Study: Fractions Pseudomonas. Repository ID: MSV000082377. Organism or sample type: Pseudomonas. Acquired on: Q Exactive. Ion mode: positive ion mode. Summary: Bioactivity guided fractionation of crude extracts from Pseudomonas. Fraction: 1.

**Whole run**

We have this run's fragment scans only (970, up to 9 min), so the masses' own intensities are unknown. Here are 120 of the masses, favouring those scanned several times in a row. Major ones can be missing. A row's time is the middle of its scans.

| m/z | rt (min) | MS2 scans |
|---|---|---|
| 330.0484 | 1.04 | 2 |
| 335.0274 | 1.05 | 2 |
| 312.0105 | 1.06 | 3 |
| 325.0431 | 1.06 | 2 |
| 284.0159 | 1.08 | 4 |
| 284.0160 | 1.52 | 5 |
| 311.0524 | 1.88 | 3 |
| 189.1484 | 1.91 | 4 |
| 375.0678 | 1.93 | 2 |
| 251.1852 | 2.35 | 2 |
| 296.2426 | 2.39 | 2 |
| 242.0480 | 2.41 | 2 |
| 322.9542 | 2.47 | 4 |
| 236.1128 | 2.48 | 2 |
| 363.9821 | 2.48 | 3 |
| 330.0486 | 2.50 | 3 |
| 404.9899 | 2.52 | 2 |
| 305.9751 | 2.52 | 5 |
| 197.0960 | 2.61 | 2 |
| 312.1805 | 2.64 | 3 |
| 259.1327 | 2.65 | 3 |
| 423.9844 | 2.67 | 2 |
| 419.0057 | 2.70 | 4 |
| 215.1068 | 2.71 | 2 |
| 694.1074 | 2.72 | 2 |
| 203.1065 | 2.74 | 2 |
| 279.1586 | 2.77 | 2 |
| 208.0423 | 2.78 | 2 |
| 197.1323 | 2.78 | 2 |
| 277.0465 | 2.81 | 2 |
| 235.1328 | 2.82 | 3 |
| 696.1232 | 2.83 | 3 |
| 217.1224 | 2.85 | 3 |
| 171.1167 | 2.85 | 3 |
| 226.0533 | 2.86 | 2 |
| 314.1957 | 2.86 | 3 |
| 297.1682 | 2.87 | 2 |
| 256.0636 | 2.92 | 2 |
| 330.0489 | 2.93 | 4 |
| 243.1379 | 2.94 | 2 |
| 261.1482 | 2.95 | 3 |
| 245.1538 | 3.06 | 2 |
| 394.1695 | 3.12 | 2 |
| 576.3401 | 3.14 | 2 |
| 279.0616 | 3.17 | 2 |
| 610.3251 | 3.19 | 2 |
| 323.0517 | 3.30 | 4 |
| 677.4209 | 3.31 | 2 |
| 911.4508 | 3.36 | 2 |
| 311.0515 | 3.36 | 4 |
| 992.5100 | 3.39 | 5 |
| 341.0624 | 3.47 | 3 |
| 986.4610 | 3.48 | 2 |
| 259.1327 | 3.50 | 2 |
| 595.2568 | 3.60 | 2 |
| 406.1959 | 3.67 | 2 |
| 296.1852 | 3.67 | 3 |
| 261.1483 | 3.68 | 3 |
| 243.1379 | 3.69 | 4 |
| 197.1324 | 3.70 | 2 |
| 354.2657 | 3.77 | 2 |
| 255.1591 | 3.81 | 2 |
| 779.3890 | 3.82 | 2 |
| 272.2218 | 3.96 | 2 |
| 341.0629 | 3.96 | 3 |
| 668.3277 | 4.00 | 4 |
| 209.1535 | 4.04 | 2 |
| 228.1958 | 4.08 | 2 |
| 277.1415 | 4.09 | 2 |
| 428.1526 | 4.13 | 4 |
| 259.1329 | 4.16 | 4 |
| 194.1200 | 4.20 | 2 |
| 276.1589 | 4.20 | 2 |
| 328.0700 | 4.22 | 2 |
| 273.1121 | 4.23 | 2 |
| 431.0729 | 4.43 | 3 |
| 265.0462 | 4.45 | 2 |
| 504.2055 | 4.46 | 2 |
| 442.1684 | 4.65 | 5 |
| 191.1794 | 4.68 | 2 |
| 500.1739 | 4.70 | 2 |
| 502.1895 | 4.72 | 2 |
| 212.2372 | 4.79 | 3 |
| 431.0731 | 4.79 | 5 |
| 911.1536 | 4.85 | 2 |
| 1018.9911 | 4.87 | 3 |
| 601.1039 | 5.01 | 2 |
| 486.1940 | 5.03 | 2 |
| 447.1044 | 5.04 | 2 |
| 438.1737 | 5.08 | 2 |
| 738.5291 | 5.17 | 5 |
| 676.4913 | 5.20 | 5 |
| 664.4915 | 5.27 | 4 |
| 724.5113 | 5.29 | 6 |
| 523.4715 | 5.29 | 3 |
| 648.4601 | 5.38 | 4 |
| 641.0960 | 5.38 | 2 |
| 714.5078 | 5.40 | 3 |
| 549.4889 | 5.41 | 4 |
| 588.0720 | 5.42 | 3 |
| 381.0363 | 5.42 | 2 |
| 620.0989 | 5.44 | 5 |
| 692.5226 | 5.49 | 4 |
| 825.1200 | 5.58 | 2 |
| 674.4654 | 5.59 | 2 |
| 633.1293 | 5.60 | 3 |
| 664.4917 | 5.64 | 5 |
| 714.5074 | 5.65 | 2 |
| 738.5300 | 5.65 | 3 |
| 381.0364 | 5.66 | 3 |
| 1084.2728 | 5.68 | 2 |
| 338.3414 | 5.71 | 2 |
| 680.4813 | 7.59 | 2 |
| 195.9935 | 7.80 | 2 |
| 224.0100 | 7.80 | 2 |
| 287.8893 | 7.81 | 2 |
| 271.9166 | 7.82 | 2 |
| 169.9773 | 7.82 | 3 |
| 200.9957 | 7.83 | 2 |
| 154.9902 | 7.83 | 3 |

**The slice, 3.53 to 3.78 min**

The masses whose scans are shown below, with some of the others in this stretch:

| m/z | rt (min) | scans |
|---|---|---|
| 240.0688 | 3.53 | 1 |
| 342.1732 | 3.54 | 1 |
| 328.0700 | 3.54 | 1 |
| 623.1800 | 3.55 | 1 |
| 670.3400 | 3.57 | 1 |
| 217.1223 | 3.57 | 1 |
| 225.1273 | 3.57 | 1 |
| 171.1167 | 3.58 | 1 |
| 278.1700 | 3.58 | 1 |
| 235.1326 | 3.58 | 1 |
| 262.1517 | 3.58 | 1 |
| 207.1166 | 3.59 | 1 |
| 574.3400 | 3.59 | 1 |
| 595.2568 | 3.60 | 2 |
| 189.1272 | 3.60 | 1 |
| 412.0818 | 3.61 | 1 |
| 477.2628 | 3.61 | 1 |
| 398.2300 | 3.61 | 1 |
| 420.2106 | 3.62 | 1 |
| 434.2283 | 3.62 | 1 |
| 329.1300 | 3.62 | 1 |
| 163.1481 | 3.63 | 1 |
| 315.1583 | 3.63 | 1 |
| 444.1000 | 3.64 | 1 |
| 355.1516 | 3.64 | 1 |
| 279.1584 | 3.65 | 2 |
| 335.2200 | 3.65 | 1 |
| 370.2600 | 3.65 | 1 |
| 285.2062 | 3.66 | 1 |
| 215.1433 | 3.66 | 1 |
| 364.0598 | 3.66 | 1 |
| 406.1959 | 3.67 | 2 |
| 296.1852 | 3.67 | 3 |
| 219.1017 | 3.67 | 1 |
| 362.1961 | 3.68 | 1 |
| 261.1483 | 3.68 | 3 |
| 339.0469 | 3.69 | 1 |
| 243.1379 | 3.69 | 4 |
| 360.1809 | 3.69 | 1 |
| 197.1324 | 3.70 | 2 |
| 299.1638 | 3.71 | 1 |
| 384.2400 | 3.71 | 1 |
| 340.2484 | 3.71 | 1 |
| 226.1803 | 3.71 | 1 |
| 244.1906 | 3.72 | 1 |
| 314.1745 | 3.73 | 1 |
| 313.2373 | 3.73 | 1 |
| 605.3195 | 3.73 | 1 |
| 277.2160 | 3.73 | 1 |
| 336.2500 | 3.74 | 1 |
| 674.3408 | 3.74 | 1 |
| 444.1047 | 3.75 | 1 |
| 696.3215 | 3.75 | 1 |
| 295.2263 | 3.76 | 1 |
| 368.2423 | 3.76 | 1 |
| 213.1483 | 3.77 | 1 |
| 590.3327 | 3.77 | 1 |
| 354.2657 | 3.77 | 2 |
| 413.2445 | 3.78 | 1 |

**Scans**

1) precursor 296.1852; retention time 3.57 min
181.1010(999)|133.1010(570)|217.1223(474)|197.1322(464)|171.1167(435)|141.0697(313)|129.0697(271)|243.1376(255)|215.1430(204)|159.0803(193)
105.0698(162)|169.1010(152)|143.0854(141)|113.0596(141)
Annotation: C16H26NO4+; most likely C16H22O4 as [M+NH4]+. No structure assigned. Confidence 0.81.
Assigned peaks: 105.0698 C8H9+; 113.0596 C6H9O2+; 129.0697 C10H9+; 133.1010 C10H13+; 141.0697 C11H9+; 143.0854 C11H11+; 159.0803 C11H11O+; 169.1010 C13H13+; 171.1167 C13H15+; 181.1010 C14H13+; 197.1322 C15H17+; 215.1430 C15H19O+; 217.1223 C14H17O2+; 243.1376 C16H19O2+ (2 H2O + NH3 lost)

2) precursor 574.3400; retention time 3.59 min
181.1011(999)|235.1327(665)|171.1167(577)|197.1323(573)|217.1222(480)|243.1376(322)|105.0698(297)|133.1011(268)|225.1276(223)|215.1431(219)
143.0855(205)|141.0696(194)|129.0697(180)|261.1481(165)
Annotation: C32H48NO8+; most likely C32H44O8 as [M+NH4]+. No structure assigned. Confidence 0.76.
Assigned peaks: 105.0698 C8H9+; 129.0697 C10H9+; 133.1011 C10H13+; 141.0696 C11H9+; 143.0855 C11H11+; 171.1167 C13H15+; 181.1011 C14H13+; 197.1323 C15H17+; 215.1431 C15H19O+; 217.1222 C14H17O2+; 225.1276 C16H17O+; 235.1327 C14H19O3+; 243.1376 C16H19O2+; 261.1481 C16H21O3+

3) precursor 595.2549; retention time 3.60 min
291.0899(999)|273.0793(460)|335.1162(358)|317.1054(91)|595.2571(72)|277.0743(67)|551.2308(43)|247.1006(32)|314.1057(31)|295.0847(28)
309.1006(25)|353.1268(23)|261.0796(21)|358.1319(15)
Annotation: Unassigned.

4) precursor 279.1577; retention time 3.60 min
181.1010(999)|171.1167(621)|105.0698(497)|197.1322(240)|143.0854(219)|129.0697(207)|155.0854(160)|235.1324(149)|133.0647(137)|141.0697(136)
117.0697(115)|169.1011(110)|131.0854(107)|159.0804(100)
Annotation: Comes out with scan 1, and the two masses fit one molecule, C16H22O4, as [M+NH4]+ there and [M+H]+ here. The ion is then C16H23O4+.
Assigned peaks: 105.0698 C8H9+; 117.0697 C9H9+; 129.0697 C10H9+; 131.0854 C10H11+; 133.0647 C9H9O+; 141.0697 C11H9+; 143.0854 C11H11+; 159.0804 C11H11O+; 169.1011 C13H13+; 171.1167 C13H15+; 181.1010 C14H13+; 197.1322 C15H17+; 235.1324 C14H19O3+ (C2H4O lost)

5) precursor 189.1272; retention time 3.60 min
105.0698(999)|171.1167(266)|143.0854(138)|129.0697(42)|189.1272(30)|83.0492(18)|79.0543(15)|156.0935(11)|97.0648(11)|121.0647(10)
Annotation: The ion is C13H17O+. Confidence 1.00.
Assigned peaks: 105.0698 C8H9+ (C5H8O lost); 129.0697 C10H9+ (C3H8O lost); 143.0854 C11H11+ (C2H6O lost); 171.1167 C13H15+ (H2O lost); 189.1272 C13H17O+ (precursor)

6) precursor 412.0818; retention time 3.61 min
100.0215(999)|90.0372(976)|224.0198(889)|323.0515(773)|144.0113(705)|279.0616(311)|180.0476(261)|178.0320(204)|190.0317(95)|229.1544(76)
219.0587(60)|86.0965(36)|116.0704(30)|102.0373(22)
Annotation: Ranked ion formulas (unconfirmed): C16H18N3O8S+ 0.26.

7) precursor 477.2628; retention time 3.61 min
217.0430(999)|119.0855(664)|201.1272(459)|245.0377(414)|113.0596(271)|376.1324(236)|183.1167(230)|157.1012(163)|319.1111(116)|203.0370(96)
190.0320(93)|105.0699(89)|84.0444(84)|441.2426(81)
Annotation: Small ions: 157.1012 C12H13+, 119.0855 C9H11+, 113.0596 C6H9O2+, 105.0699 C8H9+, 84.0444 C4H6NO+.

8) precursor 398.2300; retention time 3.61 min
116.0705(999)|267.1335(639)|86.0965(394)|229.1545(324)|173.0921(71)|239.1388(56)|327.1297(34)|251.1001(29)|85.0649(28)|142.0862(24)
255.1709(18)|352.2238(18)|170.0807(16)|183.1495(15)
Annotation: Best ion formula, uncertain: C19H32N3O6+. Another ion of the same compound would help confirm this. Confidence 0.78.
Assigned peaks: 86.0965 C5H12N+; 116.0705 C5H10NO2+; 173.0921 C7H13N2O3+; 229.1545 C11H21N2O3+; 239.1388 C12H19N2O3+; 267.1335 C13H19N2O4+

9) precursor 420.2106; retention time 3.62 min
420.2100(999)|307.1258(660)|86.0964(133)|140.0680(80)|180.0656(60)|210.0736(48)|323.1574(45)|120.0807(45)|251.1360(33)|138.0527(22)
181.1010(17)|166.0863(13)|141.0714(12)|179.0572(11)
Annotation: Best ion formula, uncertain: C19H31N3NaO6+. Confidence 0.84.
Assigned peaks: 86.0964 C5H12N+; 120.0807 C8H10N+; 140.0680 C5H11NNaO2+; 180.0656 C9H10NO3+; 210.0736 C8H13NNaO4+; 251.1360 C11H20N2NaO3+; 307.1258 C13H20N2NaO5+; 323.1574 C14H24N2NaO5+ (C5H7NO lost); 420.2100 C19H31N3NaO6+ (precursor)
Ranked candidates for C19H31N3O6 [M+Na]+: CC(C)CC1NC(=O)C2CCCN2C(=O)C(CO)NC(=O)C(C(C)C)OC1=O (in silico): 0.07; CC(C)CC1OC(=O)CNC(=O)C2CC(O)CN2C(=O)C(C(C)C)N(C)C1=O (in silico): 0.05; not listed: 0.88

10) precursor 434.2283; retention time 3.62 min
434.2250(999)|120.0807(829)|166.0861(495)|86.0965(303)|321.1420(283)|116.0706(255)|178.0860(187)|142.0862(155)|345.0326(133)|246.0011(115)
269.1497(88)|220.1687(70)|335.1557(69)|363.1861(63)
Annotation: Small ions: 142.0862 C7H12NO2+, 120.0807 C8H10N+, 116.0706 C5H10NO2+, 86.0965 C5H12N+. Possible markers: 120.0807 (phenylalanine immonium), 86.0965 (leucine or isoleucine immonium).

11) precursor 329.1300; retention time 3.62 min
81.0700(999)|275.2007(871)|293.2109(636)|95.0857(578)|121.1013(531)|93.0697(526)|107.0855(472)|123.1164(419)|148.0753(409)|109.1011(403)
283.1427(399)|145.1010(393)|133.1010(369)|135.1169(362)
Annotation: Small ions: 145.1010 C11H13+, 135.1169 C10H15+, 133.1010 C10H13+, 123.1164 C9H15+, 121.1013 C9H13+, 109.1011 C8H13+, 107.0855 C8H11+, 95.0857 C7H11+, 93.0697 C7H9+, 81.0700 C6H9+.

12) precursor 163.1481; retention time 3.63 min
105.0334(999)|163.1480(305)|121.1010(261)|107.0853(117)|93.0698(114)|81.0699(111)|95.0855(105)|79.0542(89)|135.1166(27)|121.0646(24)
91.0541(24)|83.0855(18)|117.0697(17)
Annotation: Best ion formula, uncertain: C12H19+.

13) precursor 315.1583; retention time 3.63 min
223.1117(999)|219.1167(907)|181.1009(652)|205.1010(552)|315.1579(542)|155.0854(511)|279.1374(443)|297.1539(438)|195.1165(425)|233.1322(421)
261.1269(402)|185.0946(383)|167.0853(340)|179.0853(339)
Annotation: C19H23O4+; most likely C19H22O4 as [M+H]+. No structure assigned. Confidence 0.73.
Assigned peaks: 155.0854 C12H11+; 167.0853 C13H11+; 179.0853 C14H11+; 181.1009 C14H13+; 195.1165 C15H15+; 205.1010 C16H13+; 219.1167 C17H15+; 223.1117 C16H15O+ (C3H8O3 lost); 233.1322 C18H17+; 261.1269 C19H17O+ (3 H2O lost); 279.1374 C19H19O2+ (2 H2O lost); 315.1579 C19H23O4+ (precursor)

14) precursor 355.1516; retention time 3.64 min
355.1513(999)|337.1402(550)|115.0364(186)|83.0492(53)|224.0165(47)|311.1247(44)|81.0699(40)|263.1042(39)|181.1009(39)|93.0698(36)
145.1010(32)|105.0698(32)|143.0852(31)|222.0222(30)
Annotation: Best ion formula, uncertain: C19H24NaO5+. Confidence 0.76.
Assigned peaks: 81.0699 C6H9+; 83.0492 C5H7O+; 93.0698 C7H9+; 105.0698 C8H9+; 115.0364 C3H8NaO3+; 143.0852 C11H11+; 145.1010 C11H13+; 181.1009 C14H13+; 263.1042 C16H16NaO2+ (C3H8O3 lost); 311.1247 C17H20NaO4+ (C2H4O lost); 337.1402 C19H22NaO4+ (H2O lost); 355.1513 C19H24NaO5+ (precursor)

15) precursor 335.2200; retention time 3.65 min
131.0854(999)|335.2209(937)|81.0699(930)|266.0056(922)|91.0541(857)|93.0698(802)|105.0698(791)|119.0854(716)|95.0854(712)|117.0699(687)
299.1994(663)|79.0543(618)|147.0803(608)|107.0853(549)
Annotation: Best ion formula, uncertain: C18H32NaO4+. Another ion of the same compound would help confirm this. Confidence 0.76.
Assigned peaks: 79.0543 C6H7+; 81.0699 C6H9+; 91.0541 C7H7+; 93.0698 C7H9+; 95.0854 C7H11+; 105.0698 C8H9+; 107.0853 C8H11+; 117.0699 C9H9+; 119.0854 C9H11+; 131.0854 C10H11+; 147.0803 C10H11O+; 335.2209 C18H32NaO4+ (precursor)

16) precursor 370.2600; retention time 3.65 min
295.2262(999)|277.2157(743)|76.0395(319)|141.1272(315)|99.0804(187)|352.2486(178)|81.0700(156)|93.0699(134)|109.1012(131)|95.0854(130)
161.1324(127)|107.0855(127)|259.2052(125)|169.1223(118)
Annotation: C20H36NO5+; most likely C20H35NO5 as [M+H]+. No structure assigned. Confidence 0.98. Likely class: Carboxylic acids and derivatives.
Assigned peaks: 76.0395 C2H6NO2+; 81.0700 C6H9+; 93.0699 C7H9+; 95.0854 C7H11+; 99.0804 C6H11O+; 107.0855 C8H11+; 109.1012 C8H13+; 141.1272 C9H17O+; 161.1324 C12H17+; 169.1223 C10H17O2+; 259.2052 C18H27O+; 277.2157 C18H29O2+ (C2H7NO3 lost); 295.2262 C18H31O3+ (C2H5NO2 lost); 352.2486 C20H34NO4+ (H2O lost)

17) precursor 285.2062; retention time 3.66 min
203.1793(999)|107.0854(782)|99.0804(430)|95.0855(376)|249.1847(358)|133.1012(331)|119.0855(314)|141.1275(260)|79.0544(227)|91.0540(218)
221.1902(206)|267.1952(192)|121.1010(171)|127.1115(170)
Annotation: C16H29O4+; most likely C16H28O4 as [M+H]+. No structure assigned. Confidence 0.81.
Assigned peaks: 79.0544 C6H7+; 91.0540 C7H7+; 95.0855 C7H11+; 99.0804 C6H11O+; 107.0854 C8H11+; 119.0855 C9H11+; 121.1010 C9H13+; 127.1115 C8H15O+; 133.1012 C10H13+; 141.1275 C9H17O+; 203.1793 C15H23+; 221.1902 C15H25O+ (CH2O2 + H2O lost); 249.1847 C16H25O2+ (2 H2O lost); 267.1952 C16H27O3+ (H2O lost)

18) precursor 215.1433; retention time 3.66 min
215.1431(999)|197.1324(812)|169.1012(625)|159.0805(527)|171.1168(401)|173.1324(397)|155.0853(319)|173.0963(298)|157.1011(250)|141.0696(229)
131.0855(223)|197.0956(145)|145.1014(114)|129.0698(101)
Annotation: The ion is C15H19O+. Confidence 1.00.
Assigned peaks: 129.0698 C10H9+ (C5H10O lost); 131.0855 C10H11+ (C5H8O lost); 141.0696 C11H9+ (C4H10O lost); 145.1014 C11H13+ (C4H6O lost); 155.0853 C12H11+ (C3H8O lost); 157.1011 C12H13+ (C3H6O lost); 159.0805 C11H11O+ (C4H8 lost); 169.1012 C13H13+ (C2H6O lost); 171.1168 C13H15+ (C2H4O lost); 173.0963 C12H13O+ (C3H6 lost); 173.1324 C13H17+ (C2H2O lost); 197.1324 C15H17+ (H2O lost); 215.1431 C15H19O+ (precursor)

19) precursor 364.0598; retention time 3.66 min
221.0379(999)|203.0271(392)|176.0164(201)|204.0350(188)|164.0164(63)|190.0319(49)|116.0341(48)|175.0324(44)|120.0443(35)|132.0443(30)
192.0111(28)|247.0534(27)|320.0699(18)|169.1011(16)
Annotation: C15H14N3O6S+; most likely C15H13N3O6S as [M+H]+. No structure assigned. Confidence 0.75.
Assigned peaks: 116.0341 C4H6NO3+; 164.0164 C8H6NOS+; 175.0324 C9H7N2S+; 176.0164 C9H6NOS+; 190.0319 C10H8NOS+; 203.0271 C10H7N2OS+; 204.0350 C10H8N2OS+•; 221.0379 C10H9N2O2S+

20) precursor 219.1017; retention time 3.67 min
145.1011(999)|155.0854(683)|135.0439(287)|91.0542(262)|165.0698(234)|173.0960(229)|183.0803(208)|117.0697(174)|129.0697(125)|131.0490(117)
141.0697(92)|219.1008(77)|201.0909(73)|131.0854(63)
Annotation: The ion is C13H15O3+. Confidence 1.00.
Assigned peaks: 91.0542 C7H7+; 117.0697 C9H9+; 129.0697 C10H9+ (C3H6O3 lost); 131.0490 C9H7O+ (C4H8O2 lost); 131.0854 C10H11+ (C3H4O3 lost); 135.0439 C8H7O2+ (C5H8O lost); 141.0697 C11H9+ (C2H6O3 lost); 145.1011 C11H13+ (C2H2O3 lost); 155.0854 C12H11+ (CH2O2 + H2O lost); 165.0698 C13H9+ (3 H2O lost); 173.0960 C12H13O+ (CH2O2 lost); 183.0803 C13H11O+ (2 H2O lost); 201.0909 C13H13O2+ (H2O lost); 219.1008 C13H15O3+ (precursor)

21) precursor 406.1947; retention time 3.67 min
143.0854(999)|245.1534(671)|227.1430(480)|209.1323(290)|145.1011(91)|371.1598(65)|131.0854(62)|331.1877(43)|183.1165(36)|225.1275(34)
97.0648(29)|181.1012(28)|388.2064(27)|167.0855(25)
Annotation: Ranked ion formulas (unconfirmed): C18H29N3NaO6+ 0.17. Small ions: 145.1011 C11H13+, 143.0854 C11H11+, 131.0854 C10H11+.

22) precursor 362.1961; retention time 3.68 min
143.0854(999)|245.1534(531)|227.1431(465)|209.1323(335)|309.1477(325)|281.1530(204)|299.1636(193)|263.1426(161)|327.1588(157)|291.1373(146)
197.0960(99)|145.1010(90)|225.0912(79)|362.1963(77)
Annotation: The ion is C20H28NO5+. Confidence 0.92.
Assigned peaks: 143.0854 C11H11+; 145.1010 C11H13+; 197.0960 C14H13O+; 209.1323 C16H17+; 227.1431 C16H19O+; 245.1534 C16H21O2+; 263.1426 C19H19O+; 281.1530 C19H21O2+; 291.1373 C20H19O2+; 299.1636 C19H23O3+ (CH5NO2 lost); 309.1477 C20H21O3+ (2 H2O + NH3 lost); 327.1588 C20H23O4+ (H2O + NH3 lost); 362.1963 C20H28NO5+ (precursor)

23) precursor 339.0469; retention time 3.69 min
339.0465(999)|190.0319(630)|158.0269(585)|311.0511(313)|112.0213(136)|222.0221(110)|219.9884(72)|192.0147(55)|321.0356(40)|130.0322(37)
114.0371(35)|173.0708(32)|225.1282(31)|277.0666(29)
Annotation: C14H15N2O4S2+; most likely C14H14N2O4S2 as [M+H]+. No structure assigned. Confidence 0.99.
Assigned peaks: 112.0213 C5H6NS+; 114.0371 C5H8NS+; 130.0322 C5H8NOS+; 158.0269 C6H8NO2S+; 173.0708 C10H9N2O+; 190.0319 C10H8NOS+; 192.0147 C6H10NO2S2+; 219.9884 C10H6NOS2+; 222.0221 C10H8NO3S+; 311.0511 C13H15N2O3S2+ (CO lost); 321.0356 C14H13N2O3S2+ (H2O lost); 339.0465 C14H15N2O4S2+ (precursor)
Ranked candidates for C14H14N2O4S2 [M+H]+: O=CN1C(C(=O)O)CSC1C1CSC(c2ccccc2O)=N1 (in silico): 0.13; not listed: 0.87

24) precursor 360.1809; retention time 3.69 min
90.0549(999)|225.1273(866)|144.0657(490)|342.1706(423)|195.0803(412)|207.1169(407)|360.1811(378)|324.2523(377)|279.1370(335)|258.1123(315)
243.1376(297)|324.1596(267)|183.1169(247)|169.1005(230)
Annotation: Best ion formula, uncertain: C20H26NO5+. Confidence 0.88.
Assigned peaks: 90.0549 C3H8NO2+; 144.0657 C6H10NO3+; 169.1005 C13H13+; 183.1169 C14H15+; 195.0803 C14H11O+; 207.1169 C16H15+; 225.1273 C16H17O+; 243.1376 C16H19O2+; 258.1123 C15H16NO3+; 279.1370 C19H19O2+; 324.1596 C20H22NO3+ (2 H2O lost); 342.1706 C20H24NO4+ (H2O lost); 360.1811 C20H26NO5+ (precursor)

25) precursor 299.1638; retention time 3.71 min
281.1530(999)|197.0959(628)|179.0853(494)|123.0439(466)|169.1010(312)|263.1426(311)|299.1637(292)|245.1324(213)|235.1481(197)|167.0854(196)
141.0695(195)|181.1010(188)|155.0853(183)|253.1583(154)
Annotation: The ion is C19H23O3+. Confidence 0.99.
Assigned peaks: 123.0439 C7H7O2+; 141.0695 C11H9+; 155.0853 C12H11+; 167.0854 C13H11+; 169.1010 C13H13+; 179.0853 C14H11+; 181.1010 C14H13+; 197.0959 C14H13O+; 235.1481 C18H19+ (CH2O2 + H2O lost); 245.1324 C19H17+ (3 H2O lost); 253.1583 C18H21O+ (CH2O2 lost); 263.1426 C19H19O+ (2 H2O lost); 281.1530 C19H21O2+ (H2O lost); 299.1637 C19H23O3+ (precursor)

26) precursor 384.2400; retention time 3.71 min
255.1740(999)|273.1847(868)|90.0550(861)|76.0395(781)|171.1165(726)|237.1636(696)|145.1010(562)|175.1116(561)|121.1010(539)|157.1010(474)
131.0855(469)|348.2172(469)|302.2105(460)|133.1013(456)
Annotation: Small ions: 171.1165 C13H15+, 157.1010 C12H13+, 145.1010 C11H13+, 133.1013 C10H13+, 131.0855 C10H11+, 121.1010 C9H13+, 90.0550 C3H8NO2+, 76.0395 C2H6NO2+.

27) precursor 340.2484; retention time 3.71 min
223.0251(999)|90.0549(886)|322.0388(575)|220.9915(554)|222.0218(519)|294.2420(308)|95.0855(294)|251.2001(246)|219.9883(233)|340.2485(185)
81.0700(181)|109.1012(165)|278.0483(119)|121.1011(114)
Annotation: C19H34NO4+; most likely C19H33NO4 as [M+H]+. No structure assigned. Some main peaks are unassigned, so the spectrum may be mixed.

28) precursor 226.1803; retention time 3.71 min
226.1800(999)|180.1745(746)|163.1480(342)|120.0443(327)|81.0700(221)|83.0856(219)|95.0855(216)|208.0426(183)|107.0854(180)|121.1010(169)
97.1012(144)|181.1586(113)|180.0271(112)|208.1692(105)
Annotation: The ion is C13H24NO2+. Confidence 1.00.
Assigned peaks: 81.0700 C6H9+; 83.0856 C6H11+; 95.0855 C7H11+; 97.1012 C7H13+; 107.0854 C8H11+; 121.1010 C9H13+; 163.1480 C12H19+ (CH5NO2 lost); 180.1745 C12H22N+ (CH2O2 lost); 181.1586 C12H21O+ (CH3NO lost); 208.1692 C13H22NO+ (H2O lost); 226.1800 C13H24NO2+ (precursor)
Ranked candidates: 13-amino-13-oxotridecanoic acid, NC(=O)CCCCCCCCCCCC(=O)O as [M+H-H2O]+ (in silico): 0.09; azacyclotetradecane-2,14-dione, O=C1CCCCCCCCCCCC(=O)N1 as [M+H]+: 0.03; 12-(methylamino)-12-oxododecanoic acid, CNC(=O)CCCCCCCCCCC(=O)O as [M+H-H2O]+: 0.03; not listed: 0.85

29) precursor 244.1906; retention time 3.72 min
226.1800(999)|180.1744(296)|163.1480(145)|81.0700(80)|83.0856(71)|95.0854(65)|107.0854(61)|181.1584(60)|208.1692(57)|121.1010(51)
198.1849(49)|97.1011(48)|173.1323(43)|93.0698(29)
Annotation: C13H26NO3+; most likely C13H25NO3 as [M+H]+. No structure assigned. Confidence 0.99. Likely class: Fatty Acyls.
Assigned peaks: 81.0700 C6H9+; 83.0856 C6H11+; 95.0854 C7H11+; 97.1011 C7H13+; 107.0854 C8H11+; 121.1010 C9H13+; 163.1480 C12H19+; 173.1323 C13H17+; 180.1744 C12H22N+ (CH2O2 + H2O lost); 181.1584 C12H21O+ (CH5NO2 lost); 198.1849 C12H24NO+ (CH2O2 lost); 208.1692 C13H22NO+ (2 H2O lost); 226.1800 C13H24NO2+ (H2O lost)
Ranked candidates for C13H25NO3 [M+H]+: 13-amino-13-oxotridecanoic acid, NC(=O)CCCCCCCCCCCC(=O)O (in silico): 0.21; not listed: 0.79

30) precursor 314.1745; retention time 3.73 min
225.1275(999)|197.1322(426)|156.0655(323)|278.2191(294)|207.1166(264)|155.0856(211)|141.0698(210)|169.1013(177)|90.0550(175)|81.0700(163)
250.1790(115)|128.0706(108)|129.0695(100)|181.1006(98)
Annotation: Best ion formula, uncertain: C19H24NO3+. Confidence 0.59.
Assigned peaks: 81.0700 C6H9+; 90.0550 C3H8NO2+; 128.0706 C6H10NO2+; 129.0695 C10H9+; 141.0698 C11H9+; 155.0856 C12H11+; 156.0655 C7H10NO3+; 169.1013 C13H13+; 181.1006 C14H13+; 197.1322 C15H17+; 207.1166 C16H15+; 225.1275 C16H17O+ (C3H7NO2 lost)

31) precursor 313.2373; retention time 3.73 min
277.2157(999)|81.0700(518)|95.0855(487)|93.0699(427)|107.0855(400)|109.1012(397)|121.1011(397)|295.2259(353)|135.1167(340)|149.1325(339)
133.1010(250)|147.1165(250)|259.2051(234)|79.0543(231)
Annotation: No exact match. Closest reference: FA 18:2;O3 ([M+H-H2O]+ 311.2217), shifted by +2.0157 (+H2). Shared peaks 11, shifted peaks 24. Ion formula C18H33O4+. Likely change: two more hydrogens (a reduced form). The formula is firmer than the structure.
Assigned peaks: 79.0543 C6H7+; 81.0700 C6H9+; 93.0699 C7H9+; 95.0855 C7H11+; 107.0855 C8H11+; 109.1012 C8H13+; 121.1011 C9H13+; 133.1010 C10H13+; 135.1167 C10H15+; 147.1165 C11H15+; 149.1325 C11H17+; 259.2051 C18H27O+ (3 H2O lost); 277.2157 C18H29O2+ (2 H2O lost); 295.2259 C18H31O3+ (H2O lost)

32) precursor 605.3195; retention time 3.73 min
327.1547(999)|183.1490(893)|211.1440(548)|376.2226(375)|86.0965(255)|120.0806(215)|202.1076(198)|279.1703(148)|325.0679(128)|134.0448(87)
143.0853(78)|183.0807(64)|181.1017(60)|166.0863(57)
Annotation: Small ions: 143.0853 C11H11+, 120.0806 C8H10N+, 86.0965 C5H12N+. Possible markers: 120.0806 (phenylalanine immonium), 86.0965 (leucine or isoleucine immonium).

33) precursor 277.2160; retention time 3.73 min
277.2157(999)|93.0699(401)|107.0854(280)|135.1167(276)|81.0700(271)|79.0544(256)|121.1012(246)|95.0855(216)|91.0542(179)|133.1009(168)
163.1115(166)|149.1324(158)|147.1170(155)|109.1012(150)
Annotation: The ion is C18H29O2+. Confidence 1.00.
Assigned peaks: 79.0544 C6H7+; 81.0700 C6H9+; 91.0542 C7H7+; 93.0699 C7H9+; 95.0855 C7H11+; 107.0854 C8H11+; 109.1012 C8H13+; 121.1012 C9H13+; 133.1009 C10H13+; 135.1167 C10H15+; 147.1170 C11H15+; 149.1324 C11H17+; 163.1115 C11H15O+; 277.2157 C18H29O2+ (precursor)

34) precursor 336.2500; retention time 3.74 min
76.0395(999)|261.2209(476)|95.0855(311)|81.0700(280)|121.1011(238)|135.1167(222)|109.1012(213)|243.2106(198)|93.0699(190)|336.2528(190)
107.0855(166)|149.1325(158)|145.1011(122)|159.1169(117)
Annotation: Small ions: 135.1167 C10H15+, 121.1011 C9H13+, 109.1012 C8H13+, 107.0855 C8H11+, 95.0855 C7H11+, 93.0699 C7H9+, 81.0700 C6H9+, 76.0395 C2H6NO2+.

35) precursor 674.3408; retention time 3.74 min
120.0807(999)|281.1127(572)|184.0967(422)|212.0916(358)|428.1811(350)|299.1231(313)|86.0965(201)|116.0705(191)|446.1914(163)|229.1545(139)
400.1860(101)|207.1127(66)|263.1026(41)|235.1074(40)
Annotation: Best ion formula, uncertain: C33H48N5O10+. Confidence 0.58.
Assigned peaks: 86.0965 C5H12N+; 116.0705 C5H10NO2+; 120.0807 C8H10N+; 184.0967 C9H14NO3+; 207.1127 C11H15N2O2+; 212.0916 C10H14NO4+; 229.1545 C11H21N2O3+; 235.1074 C12H15N2O3+; 263.1026 C13H15N2O4+; 281.1127 C13H17N2O5+; 299.1231 C13H19N2O6+; 400.1860 C21H26N3O5+; 428.1811 C22H26N3O6+; 446.1914 C22H28N3O7+

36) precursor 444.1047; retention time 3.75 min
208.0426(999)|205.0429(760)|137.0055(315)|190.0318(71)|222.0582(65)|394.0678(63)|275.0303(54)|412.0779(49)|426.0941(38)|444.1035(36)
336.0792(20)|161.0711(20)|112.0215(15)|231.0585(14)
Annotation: C21H22N3O4S2+; most likely C21H21N3O4S2 as [M+H]+. No structure assigned. Confidence 0.99.
Assigned peaks: 137.0055 C7H5OS+; 190.0318 C10H8NOS+; 205.0429 C10H9N2OS+; 208.0426 C10H10NO2S+; 222.0582 C11H12NO2S+; 275.0303 C13H11N2OS2+; 394.0678 C20H16N3O2S2+; 412.0779 C20H18N3O3S2+ (CH4O lost); 444.1035 C21H22N3O4S2+ (precursor)

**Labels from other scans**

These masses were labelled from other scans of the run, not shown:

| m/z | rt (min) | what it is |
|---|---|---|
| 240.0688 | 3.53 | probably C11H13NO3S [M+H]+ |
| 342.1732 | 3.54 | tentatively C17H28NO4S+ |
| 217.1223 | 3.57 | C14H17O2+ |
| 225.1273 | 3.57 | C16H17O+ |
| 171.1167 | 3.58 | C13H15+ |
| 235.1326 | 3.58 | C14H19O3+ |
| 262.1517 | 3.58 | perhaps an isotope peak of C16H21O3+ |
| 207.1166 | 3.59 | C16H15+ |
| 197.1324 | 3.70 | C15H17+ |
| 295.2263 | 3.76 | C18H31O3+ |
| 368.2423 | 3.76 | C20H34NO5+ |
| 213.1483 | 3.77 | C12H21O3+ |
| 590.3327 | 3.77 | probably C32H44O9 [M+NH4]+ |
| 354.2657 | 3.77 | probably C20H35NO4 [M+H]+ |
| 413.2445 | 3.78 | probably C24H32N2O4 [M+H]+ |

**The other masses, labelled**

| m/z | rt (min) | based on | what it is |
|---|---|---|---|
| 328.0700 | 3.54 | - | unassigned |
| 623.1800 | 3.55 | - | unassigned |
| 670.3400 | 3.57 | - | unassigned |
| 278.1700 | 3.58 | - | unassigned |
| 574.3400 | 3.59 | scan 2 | probably C32H44O8 [M+NH4]+ |
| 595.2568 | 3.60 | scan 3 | unassigned |
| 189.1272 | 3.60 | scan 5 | C13H17O+ |
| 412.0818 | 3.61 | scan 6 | unassigned |
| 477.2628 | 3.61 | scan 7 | unassigned |
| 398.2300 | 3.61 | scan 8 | tentatively C19H32N3O6+ |
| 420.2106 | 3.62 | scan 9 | tentatively C19H31N3NaO6+ |
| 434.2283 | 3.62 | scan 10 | unassigned |
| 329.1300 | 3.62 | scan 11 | unassigned |
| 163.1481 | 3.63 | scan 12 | tentatively C12H19+ |
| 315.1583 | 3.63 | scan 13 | probably C19H22O4 [M+H]+ |
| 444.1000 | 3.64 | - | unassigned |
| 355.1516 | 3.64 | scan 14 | tentatively C19H24NaO5+ |
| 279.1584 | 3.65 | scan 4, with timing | probably [M+H]+ of the molecule that gives 296.1852 (C16H22O4) |
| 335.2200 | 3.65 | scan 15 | tentatively C18H32NaO4+ |
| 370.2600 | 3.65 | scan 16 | probably C20H35NO5 [M+H]+ |
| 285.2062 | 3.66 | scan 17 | probably C16H28O4 [M+H]+ |
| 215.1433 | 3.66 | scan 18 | C15H19O+ |
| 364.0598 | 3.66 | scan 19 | probably C15H13N3O6S [M+H]+ |
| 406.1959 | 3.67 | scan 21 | unassigned |
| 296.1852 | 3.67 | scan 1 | probably C16H22O4 [M+NH4]+ |
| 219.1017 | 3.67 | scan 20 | C13H15O3+ |
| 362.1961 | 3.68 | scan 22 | C20H28NO5+ |
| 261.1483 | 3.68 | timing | probably [M+H-H2O]+ of the molecule that gives 296.1852 (C16H22O4) |
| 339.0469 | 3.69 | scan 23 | probably C14H14N2O4S2 [M+H]+ |
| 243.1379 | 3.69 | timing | probably [M+H-2H2O]+ of the molecule that gives 296.1852 (C16H22O4) |
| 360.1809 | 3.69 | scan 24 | tentatively C20H26NO5+ |
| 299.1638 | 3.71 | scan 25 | C19H23O3+ |
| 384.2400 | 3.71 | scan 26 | unassigned |
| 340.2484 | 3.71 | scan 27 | probably C19H33NO4 [M+H]+ (the spectrum may be mixed) |
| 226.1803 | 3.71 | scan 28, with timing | probably [M+H-H2O]+ of the molecule that gives 244.1906 (C13H25NO3) |
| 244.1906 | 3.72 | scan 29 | probably C13H25NO3 [M+H]+ |
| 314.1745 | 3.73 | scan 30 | tentatively C19H24NO3+ |
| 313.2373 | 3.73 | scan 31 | C18H33O4+ |
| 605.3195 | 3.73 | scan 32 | unassigned |
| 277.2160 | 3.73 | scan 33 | C18H29O2+ |
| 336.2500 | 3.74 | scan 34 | unassigned |
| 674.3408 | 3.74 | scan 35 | tentatively C33H48N5O10+ |
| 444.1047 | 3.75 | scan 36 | probably C21H21N3O4S2 [M+H]+ |
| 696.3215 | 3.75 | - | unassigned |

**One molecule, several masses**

- At 3.67 min, 4 masses probably come from one molecule, C16H22O4: 296.1852 [M+NH4]+, 279.1584 [M+H]+, 261.1483 [M+H-H2O]+ and 243.1379 [M+H-2H2O]+.
- At 3.72 min, 2 masses probably come from one molecule, C13H25NO3: 244.1906 [M+H]+ and 226.1803 [M+H-H2O]+.